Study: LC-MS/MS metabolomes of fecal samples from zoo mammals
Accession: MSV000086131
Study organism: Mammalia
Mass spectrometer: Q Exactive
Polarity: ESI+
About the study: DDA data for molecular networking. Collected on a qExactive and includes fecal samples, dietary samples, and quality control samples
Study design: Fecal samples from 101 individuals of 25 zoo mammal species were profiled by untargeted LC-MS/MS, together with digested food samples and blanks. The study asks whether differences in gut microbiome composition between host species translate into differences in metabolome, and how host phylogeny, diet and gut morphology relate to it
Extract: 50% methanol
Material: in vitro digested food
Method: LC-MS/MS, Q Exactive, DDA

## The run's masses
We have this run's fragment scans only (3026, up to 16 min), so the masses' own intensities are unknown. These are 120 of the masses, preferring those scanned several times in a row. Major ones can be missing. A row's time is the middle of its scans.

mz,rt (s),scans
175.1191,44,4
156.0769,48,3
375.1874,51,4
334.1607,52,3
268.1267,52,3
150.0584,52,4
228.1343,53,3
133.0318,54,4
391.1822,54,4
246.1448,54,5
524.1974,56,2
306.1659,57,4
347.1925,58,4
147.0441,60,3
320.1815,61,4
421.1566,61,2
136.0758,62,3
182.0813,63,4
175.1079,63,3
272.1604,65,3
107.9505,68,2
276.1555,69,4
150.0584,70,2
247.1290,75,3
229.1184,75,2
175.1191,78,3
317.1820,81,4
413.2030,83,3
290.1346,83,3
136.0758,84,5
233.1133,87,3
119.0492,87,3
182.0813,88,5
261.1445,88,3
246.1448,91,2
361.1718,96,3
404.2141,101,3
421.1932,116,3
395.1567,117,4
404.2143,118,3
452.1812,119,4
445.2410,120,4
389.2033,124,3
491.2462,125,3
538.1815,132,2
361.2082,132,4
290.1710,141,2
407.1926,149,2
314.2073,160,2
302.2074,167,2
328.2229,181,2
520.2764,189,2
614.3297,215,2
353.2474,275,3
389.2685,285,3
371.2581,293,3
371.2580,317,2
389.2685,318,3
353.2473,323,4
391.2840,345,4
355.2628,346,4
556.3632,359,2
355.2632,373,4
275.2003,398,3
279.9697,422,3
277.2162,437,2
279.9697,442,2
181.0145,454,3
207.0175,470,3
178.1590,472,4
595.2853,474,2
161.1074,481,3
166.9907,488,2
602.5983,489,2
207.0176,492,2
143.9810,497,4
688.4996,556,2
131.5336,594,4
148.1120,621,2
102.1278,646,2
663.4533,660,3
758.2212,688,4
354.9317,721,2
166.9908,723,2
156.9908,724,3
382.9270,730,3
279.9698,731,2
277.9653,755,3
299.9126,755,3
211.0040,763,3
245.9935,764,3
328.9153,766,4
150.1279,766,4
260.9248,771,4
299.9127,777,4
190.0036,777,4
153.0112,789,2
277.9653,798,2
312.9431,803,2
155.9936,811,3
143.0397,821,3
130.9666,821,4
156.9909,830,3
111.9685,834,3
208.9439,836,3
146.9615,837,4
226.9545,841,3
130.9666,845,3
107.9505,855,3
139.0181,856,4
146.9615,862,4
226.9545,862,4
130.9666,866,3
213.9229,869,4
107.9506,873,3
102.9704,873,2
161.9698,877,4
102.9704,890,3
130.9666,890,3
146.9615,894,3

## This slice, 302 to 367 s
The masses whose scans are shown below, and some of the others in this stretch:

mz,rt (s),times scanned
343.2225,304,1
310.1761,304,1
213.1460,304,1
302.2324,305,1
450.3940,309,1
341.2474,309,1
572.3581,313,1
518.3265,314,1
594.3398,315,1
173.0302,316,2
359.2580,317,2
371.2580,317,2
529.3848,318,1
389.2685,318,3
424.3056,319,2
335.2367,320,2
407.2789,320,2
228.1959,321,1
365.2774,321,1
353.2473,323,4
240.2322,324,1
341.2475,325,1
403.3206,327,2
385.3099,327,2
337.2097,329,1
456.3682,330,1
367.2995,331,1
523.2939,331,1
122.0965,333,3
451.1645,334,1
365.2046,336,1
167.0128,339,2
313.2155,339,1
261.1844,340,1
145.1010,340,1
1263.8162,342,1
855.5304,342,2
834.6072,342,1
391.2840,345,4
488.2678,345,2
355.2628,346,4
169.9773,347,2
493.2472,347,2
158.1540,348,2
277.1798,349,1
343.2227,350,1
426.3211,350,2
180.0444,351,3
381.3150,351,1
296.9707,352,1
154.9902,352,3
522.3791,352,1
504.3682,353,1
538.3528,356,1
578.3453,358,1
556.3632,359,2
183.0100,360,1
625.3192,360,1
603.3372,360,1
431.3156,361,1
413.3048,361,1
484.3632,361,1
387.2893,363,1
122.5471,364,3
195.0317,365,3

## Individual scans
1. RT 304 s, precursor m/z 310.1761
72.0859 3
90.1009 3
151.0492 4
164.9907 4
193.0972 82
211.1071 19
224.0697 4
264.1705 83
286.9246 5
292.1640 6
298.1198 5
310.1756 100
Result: C15H24N3O4+; most likely C15H23N3O4 as [M+H]+. No structure assigned. Estimated probability 0.93. Likely class: Carboxylic acids and derivatives.
Peak formulas, by exact mass: 193.0972 C10H13N2O2+ | 211.1071 C10H15N2O3+ loss of C5H9NO | 264.1705 C14H22N3O2+ loss of CH2O2 | 310.1756 C15H24N3O4+ (precursor)

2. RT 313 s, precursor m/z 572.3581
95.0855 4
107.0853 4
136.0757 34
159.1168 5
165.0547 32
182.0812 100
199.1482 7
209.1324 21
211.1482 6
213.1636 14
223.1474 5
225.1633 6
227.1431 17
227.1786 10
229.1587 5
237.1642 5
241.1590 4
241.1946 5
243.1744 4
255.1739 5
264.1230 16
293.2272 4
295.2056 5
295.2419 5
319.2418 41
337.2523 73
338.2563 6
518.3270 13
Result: Level 2: Tyr-CA | C33H49NO7 | [M+H]+ | OC1CC2CC(O)CCC2(C)C2CC(O)C3(C)C(C(C)CCC(=O)NC(Cc4ccc(O)cc4)C(=O)O)CCC3C12.
Peak formulas, by exact mass: 107.0853 C8H11+ | 136.0757 C8H10NO+ tyrosine immonium | 159.1168 C12H15+ | 165.0547 C9H9O3+ | 182.0812 C9H12NO3+ | 199.1482 C15H19+ | 209.1324 C16H17+ | 211.1482 C16H19+ | 213.1636 C16H21+ | 223.1474 C17H19+ | 225.1633 C17H21+ | 227.1431 C16H19O+ | 227.1786 C17H23+ | 229.1587 C16H21O+ | 237.1642 C18H21+ | 241.1590 C17H21O+ | 241.1946 C18H25+ | 243.1744 C17H23O+ | 255.1739 C18H23O+ | 264.1230 C14H18NO4+ | 293.2272 C22H29+ | 295.2056 C21H27O+ | 295.2419 C22H31+ | 319.2418 C24H31+ | 337.2523 C24H33O+ | 518.3270 C33H44NO4+ loss of 3 H2O

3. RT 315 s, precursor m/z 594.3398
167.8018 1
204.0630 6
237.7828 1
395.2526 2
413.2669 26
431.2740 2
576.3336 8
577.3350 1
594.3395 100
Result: Comes out with scan 2, and together they fit one molecule, C33H49NO7, as [M+H]+ there and [M+Na]+ here. Tyr-CA, C33H49NO7, [M+Na]+, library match (level 2). SMILES N(C(=O)CCC(C)C1CCC2C3C(O)CC4CC(O)CCC4(C)C3CC(O)C12C)C(Cc1ccc(O)cc1)C(=O)O.
Peak formulas, by exact mass: 204.0630 C9H11NNaO3+ | 413.2669 C24H38NaO4+ | 594.3395 C33H49NNaO7+ (precursor)

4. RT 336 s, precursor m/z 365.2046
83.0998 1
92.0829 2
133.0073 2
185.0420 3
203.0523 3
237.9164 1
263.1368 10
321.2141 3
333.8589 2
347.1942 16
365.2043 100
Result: Tentative composition C17H30N2NaO5+. Estimated probability 0.63.
Peak formulas, by exact mass: 185.0420 C6H10NaO5+ | 263.1368 C12H20N2NaO3+ | 321.2141 C16H30N2NaO3+ loss of CO2 | 347.1942 C17H28N2NaO4+ loss of H2O | 365.2043 C17H30N2NaO5+ (precursor)

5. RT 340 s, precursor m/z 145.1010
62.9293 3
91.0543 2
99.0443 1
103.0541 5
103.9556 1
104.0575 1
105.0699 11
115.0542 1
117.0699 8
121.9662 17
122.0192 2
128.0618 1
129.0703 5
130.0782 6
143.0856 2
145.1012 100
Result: The ion is C11H13+. Estimated probability 1.00.
Peak formulas, by exact mass: 91.0543 C7H7+ loss of C4H6 | 103.0541 C8H7+ loss of C3H6 | 105.0699 C8H9+ loss of C3H4 | 117.0699 C9H9+ loss of C2H4 | 129.0703 C10H9+ loss of CH4 | 130.0782 C10H10+• | 145.1012 C11H13+ (precursor)

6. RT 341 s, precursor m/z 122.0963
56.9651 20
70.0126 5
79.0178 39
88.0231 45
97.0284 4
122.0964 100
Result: Tentative composition C8H12N+. Possibly formed in the source. Some main peaks are unassigned, so the spectrum may be mixed.

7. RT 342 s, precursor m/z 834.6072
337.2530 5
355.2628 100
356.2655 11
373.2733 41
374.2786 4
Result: The ion is C48H84NO10+. Estimated probability 0.95.
Peak formulas, by exact mass: 337.2530 C24H33O+ | 355.2628 C24H35O2+ | 373.2733 C24H37O3+

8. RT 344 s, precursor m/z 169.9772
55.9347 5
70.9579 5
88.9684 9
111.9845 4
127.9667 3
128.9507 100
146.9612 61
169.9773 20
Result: Reads as inorganic or metal-containing ion. Estimated probability 0.80.

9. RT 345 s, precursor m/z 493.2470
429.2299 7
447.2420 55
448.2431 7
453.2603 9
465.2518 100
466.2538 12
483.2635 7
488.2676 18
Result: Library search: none. No confident formula. Neutral losses: CO to 465.2518, CH2O2 to 447.2420.

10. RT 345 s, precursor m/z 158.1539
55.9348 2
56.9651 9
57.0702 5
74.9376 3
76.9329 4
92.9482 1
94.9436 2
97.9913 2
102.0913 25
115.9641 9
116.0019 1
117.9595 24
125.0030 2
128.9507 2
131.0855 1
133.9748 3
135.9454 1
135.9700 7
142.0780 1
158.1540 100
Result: The ion is C9H20NO+. A better scan would help confirm this.

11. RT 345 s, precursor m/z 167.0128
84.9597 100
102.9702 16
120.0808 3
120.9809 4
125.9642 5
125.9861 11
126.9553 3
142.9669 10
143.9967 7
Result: Reads as inorganic or metal-containing ion. Estimated probability 0.80.

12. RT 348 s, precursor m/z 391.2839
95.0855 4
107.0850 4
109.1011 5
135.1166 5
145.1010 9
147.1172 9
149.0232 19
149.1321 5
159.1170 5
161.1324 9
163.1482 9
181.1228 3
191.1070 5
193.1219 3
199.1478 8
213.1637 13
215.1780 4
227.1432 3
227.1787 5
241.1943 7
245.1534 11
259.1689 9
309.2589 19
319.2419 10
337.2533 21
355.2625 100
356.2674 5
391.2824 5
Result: C24H39O4+; most likely C24H38O4 as [M+H]+. No structure assigned. Estimated probability 0.80. Likely class: Steroids and steroid derivatives.
Ranked candidates for C24H38O4 [M+H]+: 3alpha,12beta-Dihydroxy-5beta-chol-9(11)-en-24-oic Acid, CC(CCC(=O)O)C1CCC2C3CCC4CC(O)CCC4(C)C3=CC(O)C12C 15% | 3beta-Hydroxy-11-oxo-5beta-cholan-24-oic Acid, CC(CCC(=O)O)C1CCC2C3CCC4CC(O)CCC4(C)C3C(=O)CC12C 8% | 3alpha,7beta-Dihydroxy-5beta-chol-22-en-24-oic Acid, CC(C=CC(=O)O)C1CCC2C3C(O)CC4CC(O)CCC4(C)C3CCC12C 6% | 7beta-Hydroxy-12-oxo-5beta-cholan-24-oic Acid, CC(CCC(=O)O)C1CCC2C3C(O)CC4CCCCC4(C)C3CC(=O)C12C 5% | 3beta,6beta-Dihydroxychol-4-en-24-oic Acid, CC(CCC(=O)O)C1CCC2C3CC(O)C4=CC(O)CCC4(C)C3CCC12C 4% | something else 62%
Peak formulas, by exact mass: 109.1011 C8H13+ | 135.1166 C10H15+ | 145.1010 C11H13+ | 147.1172 C11H15+ | 149.0232 C8H5O3+ | 149.1321 C11H17+ | 159.1170 C12H15+ | 161.1324 C12H17+ | 163.1482 C12H19+ | 191.1070 C12H15O2+ | 199.1478 C15H19+ | 213.1637 C16H21+ | 227.1787 C17H23+ | 241.1943 C18H25+ | 245.1534 C16H21O2+ | 259.1689 C17H23O2+ | 319.2419 C24H31+ | 337.2533 C24H33O+ loss of 3 H2O | 355.2625 C24H35O2+ loss of 2 H2O | 391.2824 C24H39O4+ (precursor)

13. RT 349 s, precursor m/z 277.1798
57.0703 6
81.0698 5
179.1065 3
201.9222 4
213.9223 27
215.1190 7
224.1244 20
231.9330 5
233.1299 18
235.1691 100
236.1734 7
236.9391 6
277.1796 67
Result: Tentative composition C17H25O3+. A better scan would help confirm this. Estimated probability 0.87.
Ranked candidates for C17H24O3 [M+H]+: (2,6-ditert-butyl-4-formylphenyl) acetate, CC(=O)Oc1c(C(C)(C)C)cc(C=O)cc1C(C)(C)C 8% | C=C(C)Cc1c(O)cc(C(C)(C)C)c(OC(C)=O)c1C 5% | (4-methyl-2-octanoylphenyl) acetate, CCCCCCCC(=O)c1cc(C)ccc1OC(C)=O 3% | something else 84%
Peak formulas, by exact mass: 57.0703 C4H9+ | 81.0698 C6H9+ | 235.1691 C15H23O2+ loss of C2H2O | 277.1796 C17H25O3+ (precursor)

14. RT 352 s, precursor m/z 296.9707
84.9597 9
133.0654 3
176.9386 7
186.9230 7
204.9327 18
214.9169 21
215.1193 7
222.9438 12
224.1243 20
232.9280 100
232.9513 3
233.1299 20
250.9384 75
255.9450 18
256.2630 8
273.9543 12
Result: Reads as inorganic or metal-containing ion. Estimated probability 0.80.

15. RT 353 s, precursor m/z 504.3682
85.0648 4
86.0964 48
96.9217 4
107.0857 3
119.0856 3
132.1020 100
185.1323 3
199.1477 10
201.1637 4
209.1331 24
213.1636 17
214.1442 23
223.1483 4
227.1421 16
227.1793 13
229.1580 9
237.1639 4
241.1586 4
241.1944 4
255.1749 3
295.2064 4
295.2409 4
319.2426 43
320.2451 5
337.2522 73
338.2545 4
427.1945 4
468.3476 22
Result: [M+H-H2O]+ of C30H51NO6; probably Leucocholic acid, CC(C)CC(NC(=O)CCC(C)C1CCC2C3C(O)CC4CC(O)CCC4(C)C3CC(O)C12C)C(=O)O or a near isomer. Estimated probability 0.73. Likely class: Steroids and steroid derivatives.
Peak formulas, by exact mass: 86.0964 C5H12N+ | 132.1020 C6H14NO2+ | 199.1477 C15H19+ | 209.1331 C16H17+ | 213.1636 C16H21+ | 214.1442 C11H20NO3+ | 227.1421 C16H19O+ | 227.1793 C17H23+ | 229.1580 C16H21O+ | 241.1944 C18H25+ | 468.3476 C30H46NO3+ loss of 2 H2O

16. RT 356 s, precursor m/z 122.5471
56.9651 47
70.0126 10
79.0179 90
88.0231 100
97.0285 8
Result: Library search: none. No confident formula.

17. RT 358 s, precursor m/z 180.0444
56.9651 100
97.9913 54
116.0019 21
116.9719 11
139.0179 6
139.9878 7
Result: Likely calcium adduct ion: CaC6H10N3O+. Estimated probability 0.94.

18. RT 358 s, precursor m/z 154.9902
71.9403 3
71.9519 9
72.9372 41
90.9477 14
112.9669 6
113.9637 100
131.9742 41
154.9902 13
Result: Reads as inorganic or metal-containing ion. Estimated probability 0.80.

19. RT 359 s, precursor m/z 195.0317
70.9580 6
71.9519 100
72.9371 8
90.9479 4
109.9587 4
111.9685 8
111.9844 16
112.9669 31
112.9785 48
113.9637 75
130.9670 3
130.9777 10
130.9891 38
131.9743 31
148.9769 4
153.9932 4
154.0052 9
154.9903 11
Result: Reads as inorganic or metal-containing ion. Estimated probability 0.80.

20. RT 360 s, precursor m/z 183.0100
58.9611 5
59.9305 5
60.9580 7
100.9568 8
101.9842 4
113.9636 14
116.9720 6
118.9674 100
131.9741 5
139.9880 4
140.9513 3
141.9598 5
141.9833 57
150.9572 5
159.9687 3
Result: Reads as inorganic or metal-containing ion. Estimated probability 0.80.

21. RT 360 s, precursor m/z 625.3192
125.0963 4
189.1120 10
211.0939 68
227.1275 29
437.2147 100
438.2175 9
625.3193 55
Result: Tentative composition C30H50NaO12+.
Peak formulas, by exact mass: 189.1120 C9H17O4+ | 211.0939 C9H16NaO4+ | 227.1275 C12H19O4+ | 437.2147 C21H34NaO8+ | 625.3193 C30H50NaO12+ (precursor)

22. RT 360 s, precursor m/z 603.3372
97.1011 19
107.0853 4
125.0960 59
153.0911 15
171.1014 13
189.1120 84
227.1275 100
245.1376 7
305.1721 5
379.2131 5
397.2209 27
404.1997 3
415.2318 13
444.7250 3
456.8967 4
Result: Tentative composition C30H51O12+.
Peak formulas, by exact mass: 97.1011 C7H13+ | 125.0960 C8H13O+ | 153.0911 C9H13O2+ | 171.1014 C9H15O3+ | 189.1120 C9H17O4+ | 227.1275 C12H19O4+ | 245.1376 C12H21O5+ | 397.2209 C21H33O7+ | 415.2318 C21H35O8+

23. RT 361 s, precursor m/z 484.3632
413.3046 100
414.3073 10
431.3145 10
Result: C27H50NO6+; most likely C27H46O6 as [M+NH4]+. No structure assigned. Estimated probability 0.91. Likely class: Steroids and steroid derivatives.
Ranked candidates for C27H46O6 [M+NH4]+: CC(CCC(O)C(C)C(=O)O)C1CCC2C3C(O)CC4CC(O)CCC4(C)C3CC(O)C12C 29% | CC(CCCC(C)(O)C(=O)O)C1CCC2C3C(O)CC4CC(O)CCC4(C)C3CC(O)C12C 9% | CC(CC(O)CC(C)C1CCC2C3C(O)CC4CC(O)CCC4(C)C3CC(O)C12C)C(=O)O 8% | CC(CCCC(C)C1CCC2C3C(O)C(O)C4CC(O)CCC4(C)C3CC(O)C12C)C(=O)O 7% | CC(CCCC(CO)C(=O)O)C1CCC2C3C(O)CC4CC(O)CCC4(C)C3CC(O)C12C 5% | something else 42%
Peak formulas, by exact mass: 413.3046 C27H41O3+ | 431.3145 C27H43O4+ loss of 2 H2O + NH3

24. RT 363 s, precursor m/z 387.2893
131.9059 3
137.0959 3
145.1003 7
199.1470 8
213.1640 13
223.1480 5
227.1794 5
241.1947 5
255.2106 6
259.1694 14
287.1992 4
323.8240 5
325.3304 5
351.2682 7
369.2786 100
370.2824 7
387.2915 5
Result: The ion is C25H39O3+. Estimated probability 1.00. Likely class: Steroids and steroid derivatives.
Peak formulas, by exact mass: 145.1003 C11H13+ | 213.1640 C16H21+ | 227.1794 C17H23+ | 241.1947 C18H25+ | 255.2106 C19H27+ | 259.1694 C17H23O2+ | 351.2682 C25H35O+ loss of 2 H2O | 369.2786 C25H37O2+ loss of H2O | 387.2915 C25H39O3+ (precursor)

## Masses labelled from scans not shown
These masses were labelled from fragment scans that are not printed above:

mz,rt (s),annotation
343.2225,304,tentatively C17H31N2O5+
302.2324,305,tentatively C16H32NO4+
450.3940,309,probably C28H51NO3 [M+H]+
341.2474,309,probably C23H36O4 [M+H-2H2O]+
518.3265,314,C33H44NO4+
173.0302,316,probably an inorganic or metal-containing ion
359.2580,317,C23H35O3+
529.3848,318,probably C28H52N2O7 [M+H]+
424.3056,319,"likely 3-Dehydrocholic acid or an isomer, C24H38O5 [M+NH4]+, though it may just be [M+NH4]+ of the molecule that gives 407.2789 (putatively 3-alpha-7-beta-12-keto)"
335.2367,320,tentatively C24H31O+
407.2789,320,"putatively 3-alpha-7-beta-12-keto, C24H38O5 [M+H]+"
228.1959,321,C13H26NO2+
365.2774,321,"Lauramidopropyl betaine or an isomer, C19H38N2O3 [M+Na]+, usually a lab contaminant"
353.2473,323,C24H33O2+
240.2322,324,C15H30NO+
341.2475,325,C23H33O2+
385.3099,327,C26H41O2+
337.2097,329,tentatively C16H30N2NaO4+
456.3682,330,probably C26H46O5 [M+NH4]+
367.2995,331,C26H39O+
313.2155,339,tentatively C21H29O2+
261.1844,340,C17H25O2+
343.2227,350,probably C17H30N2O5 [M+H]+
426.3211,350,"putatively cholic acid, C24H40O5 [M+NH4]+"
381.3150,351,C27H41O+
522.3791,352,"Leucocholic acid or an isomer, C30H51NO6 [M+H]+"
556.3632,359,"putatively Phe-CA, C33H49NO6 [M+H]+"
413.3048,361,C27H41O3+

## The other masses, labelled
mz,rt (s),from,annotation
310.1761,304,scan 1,probably C15H23N3O4 [M+H]+
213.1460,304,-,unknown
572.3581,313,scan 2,"putatively Tyr-CA, C33H49NO7 [M+H]+"
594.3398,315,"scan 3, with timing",probably [M+Na]+ of the molecule that gives 572.3581 (putatively Tyr-CA)
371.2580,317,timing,probably [M+H-2H2O]+ of the molecule that gives 407.2789 (putatively 3-alpha-7-beta-12-keto)
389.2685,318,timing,probably [M+H-H2O]+ of the molecule that gives 407.2789 (putatively 3-alpha-7-beta-12-keto)
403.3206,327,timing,probably [M+H-2H2O]+ of the molecule that gives 456.3682 (C26H46O5)
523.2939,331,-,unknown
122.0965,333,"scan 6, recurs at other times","tentatively C8H12N+ (the spectrum may be mixed) (perhaps background, or a peak's tail)"
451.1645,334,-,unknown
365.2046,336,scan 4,tentatively C17H30N2NaO5+
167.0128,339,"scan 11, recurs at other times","probably an inorganic or metal-containing ion (perhaps background, or a peak's tail)"
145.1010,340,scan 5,C11H13+
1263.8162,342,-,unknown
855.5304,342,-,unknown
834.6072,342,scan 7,C48H84NO10+
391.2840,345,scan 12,probably C24H38O4 [M+H]+
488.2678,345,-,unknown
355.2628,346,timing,probably [M+H-2H2O]+ of the molecule that gives 391.2840 (C24H38O4)
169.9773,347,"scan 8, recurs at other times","probably an inorganic or metal-containing ion (perhaps background, or a peak's tail)"
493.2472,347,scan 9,unknown
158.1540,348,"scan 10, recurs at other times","probably C9H20NO+ (perhaps background, or a peak's tail)"
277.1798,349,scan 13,tentatively C17H25O3+
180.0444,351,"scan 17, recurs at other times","probably a calcium adduct ion (perhaps background, or a peak's tail)"
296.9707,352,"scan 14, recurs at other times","probably an inorganic or metal-containing ion (perhaps background, or a peak's tail)"
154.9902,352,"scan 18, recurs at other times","probably an inorganic or metal-containing ion (perhaps background, or a peak's tail)"
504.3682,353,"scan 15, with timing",probably [M+H-H2O]+ of the molecule that gives 522.3791 (Leucocholic acid or an isomer)
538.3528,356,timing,probably [M+H-H2O]+ of the molecule that gives 556.3632 (putatively Phe-CA)
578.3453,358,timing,probably [M+Na]+ of the molecule that gives 556.3632 (putatively Phe-CA)
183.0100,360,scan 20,probably an inorganic or metal-containing ion
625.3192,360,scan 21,tentatively C30H50NaO12+
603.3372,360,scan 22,tentatively C30H51O12+
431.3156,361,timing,probably [M+H-2H2O]+ of the molecule that gives 484.3632 (C27H46O6)
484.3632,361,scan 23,probably C27H46O6 [M+NH4]+
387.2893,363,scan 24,C25H39O3+
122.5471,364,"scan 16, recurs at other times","unknown (perhaps background, or a peak's tail)"
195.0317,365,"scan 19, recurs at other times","probably an inorganic or metal-containing ion (perhaps background, or a peak's tail)"

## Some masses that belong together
- At 313 s, 2 masses probably come from one molecule, putatively Tyr-CA (C33H49NO7): 572.3581 [M+H]+ and 594.3398 [M+Na]+.
- At 320 s, 3 masses probably come from one molecule, putatively 3-alpha-7-beta-12-keto (C24H38O5): 407.2789 [M+H]+, 389.2685 [M+H-H2O]+ and 371.2580 [M+H-2H2O]+.
- At 330 s, 2 masses probably come from one molecule, C26H46O5: 456.3682 [M+NH4]+ and 403.3206 [M+H-2H2O]+.
- At 345 s, 2 masses probably come from one molecule, C24H38O4: 391.2840 [M+H]+ and 355.2628 [M+H-2H2O]+.
- At 352 s, 2 masses probably come from one molecule, Leucocholic acid or an isomer (C30H51NO6): 522.3791 [M+H]+ and 504.3682 [M+H-H2O]+.
- At 359 s, 3 masses probably come from one molecule, putatively Phe-CA (C33H49NO6): 556.3632 [M+H]+, 578.3453 [M+Na]+ and 538.3528 [M+H-H2O]+.
- At 361 s, 2 masses probably come from one molecule, C27H46O6: 484.3632 [M+NH4]+ and 431.3156 [M+H-2H2O]+.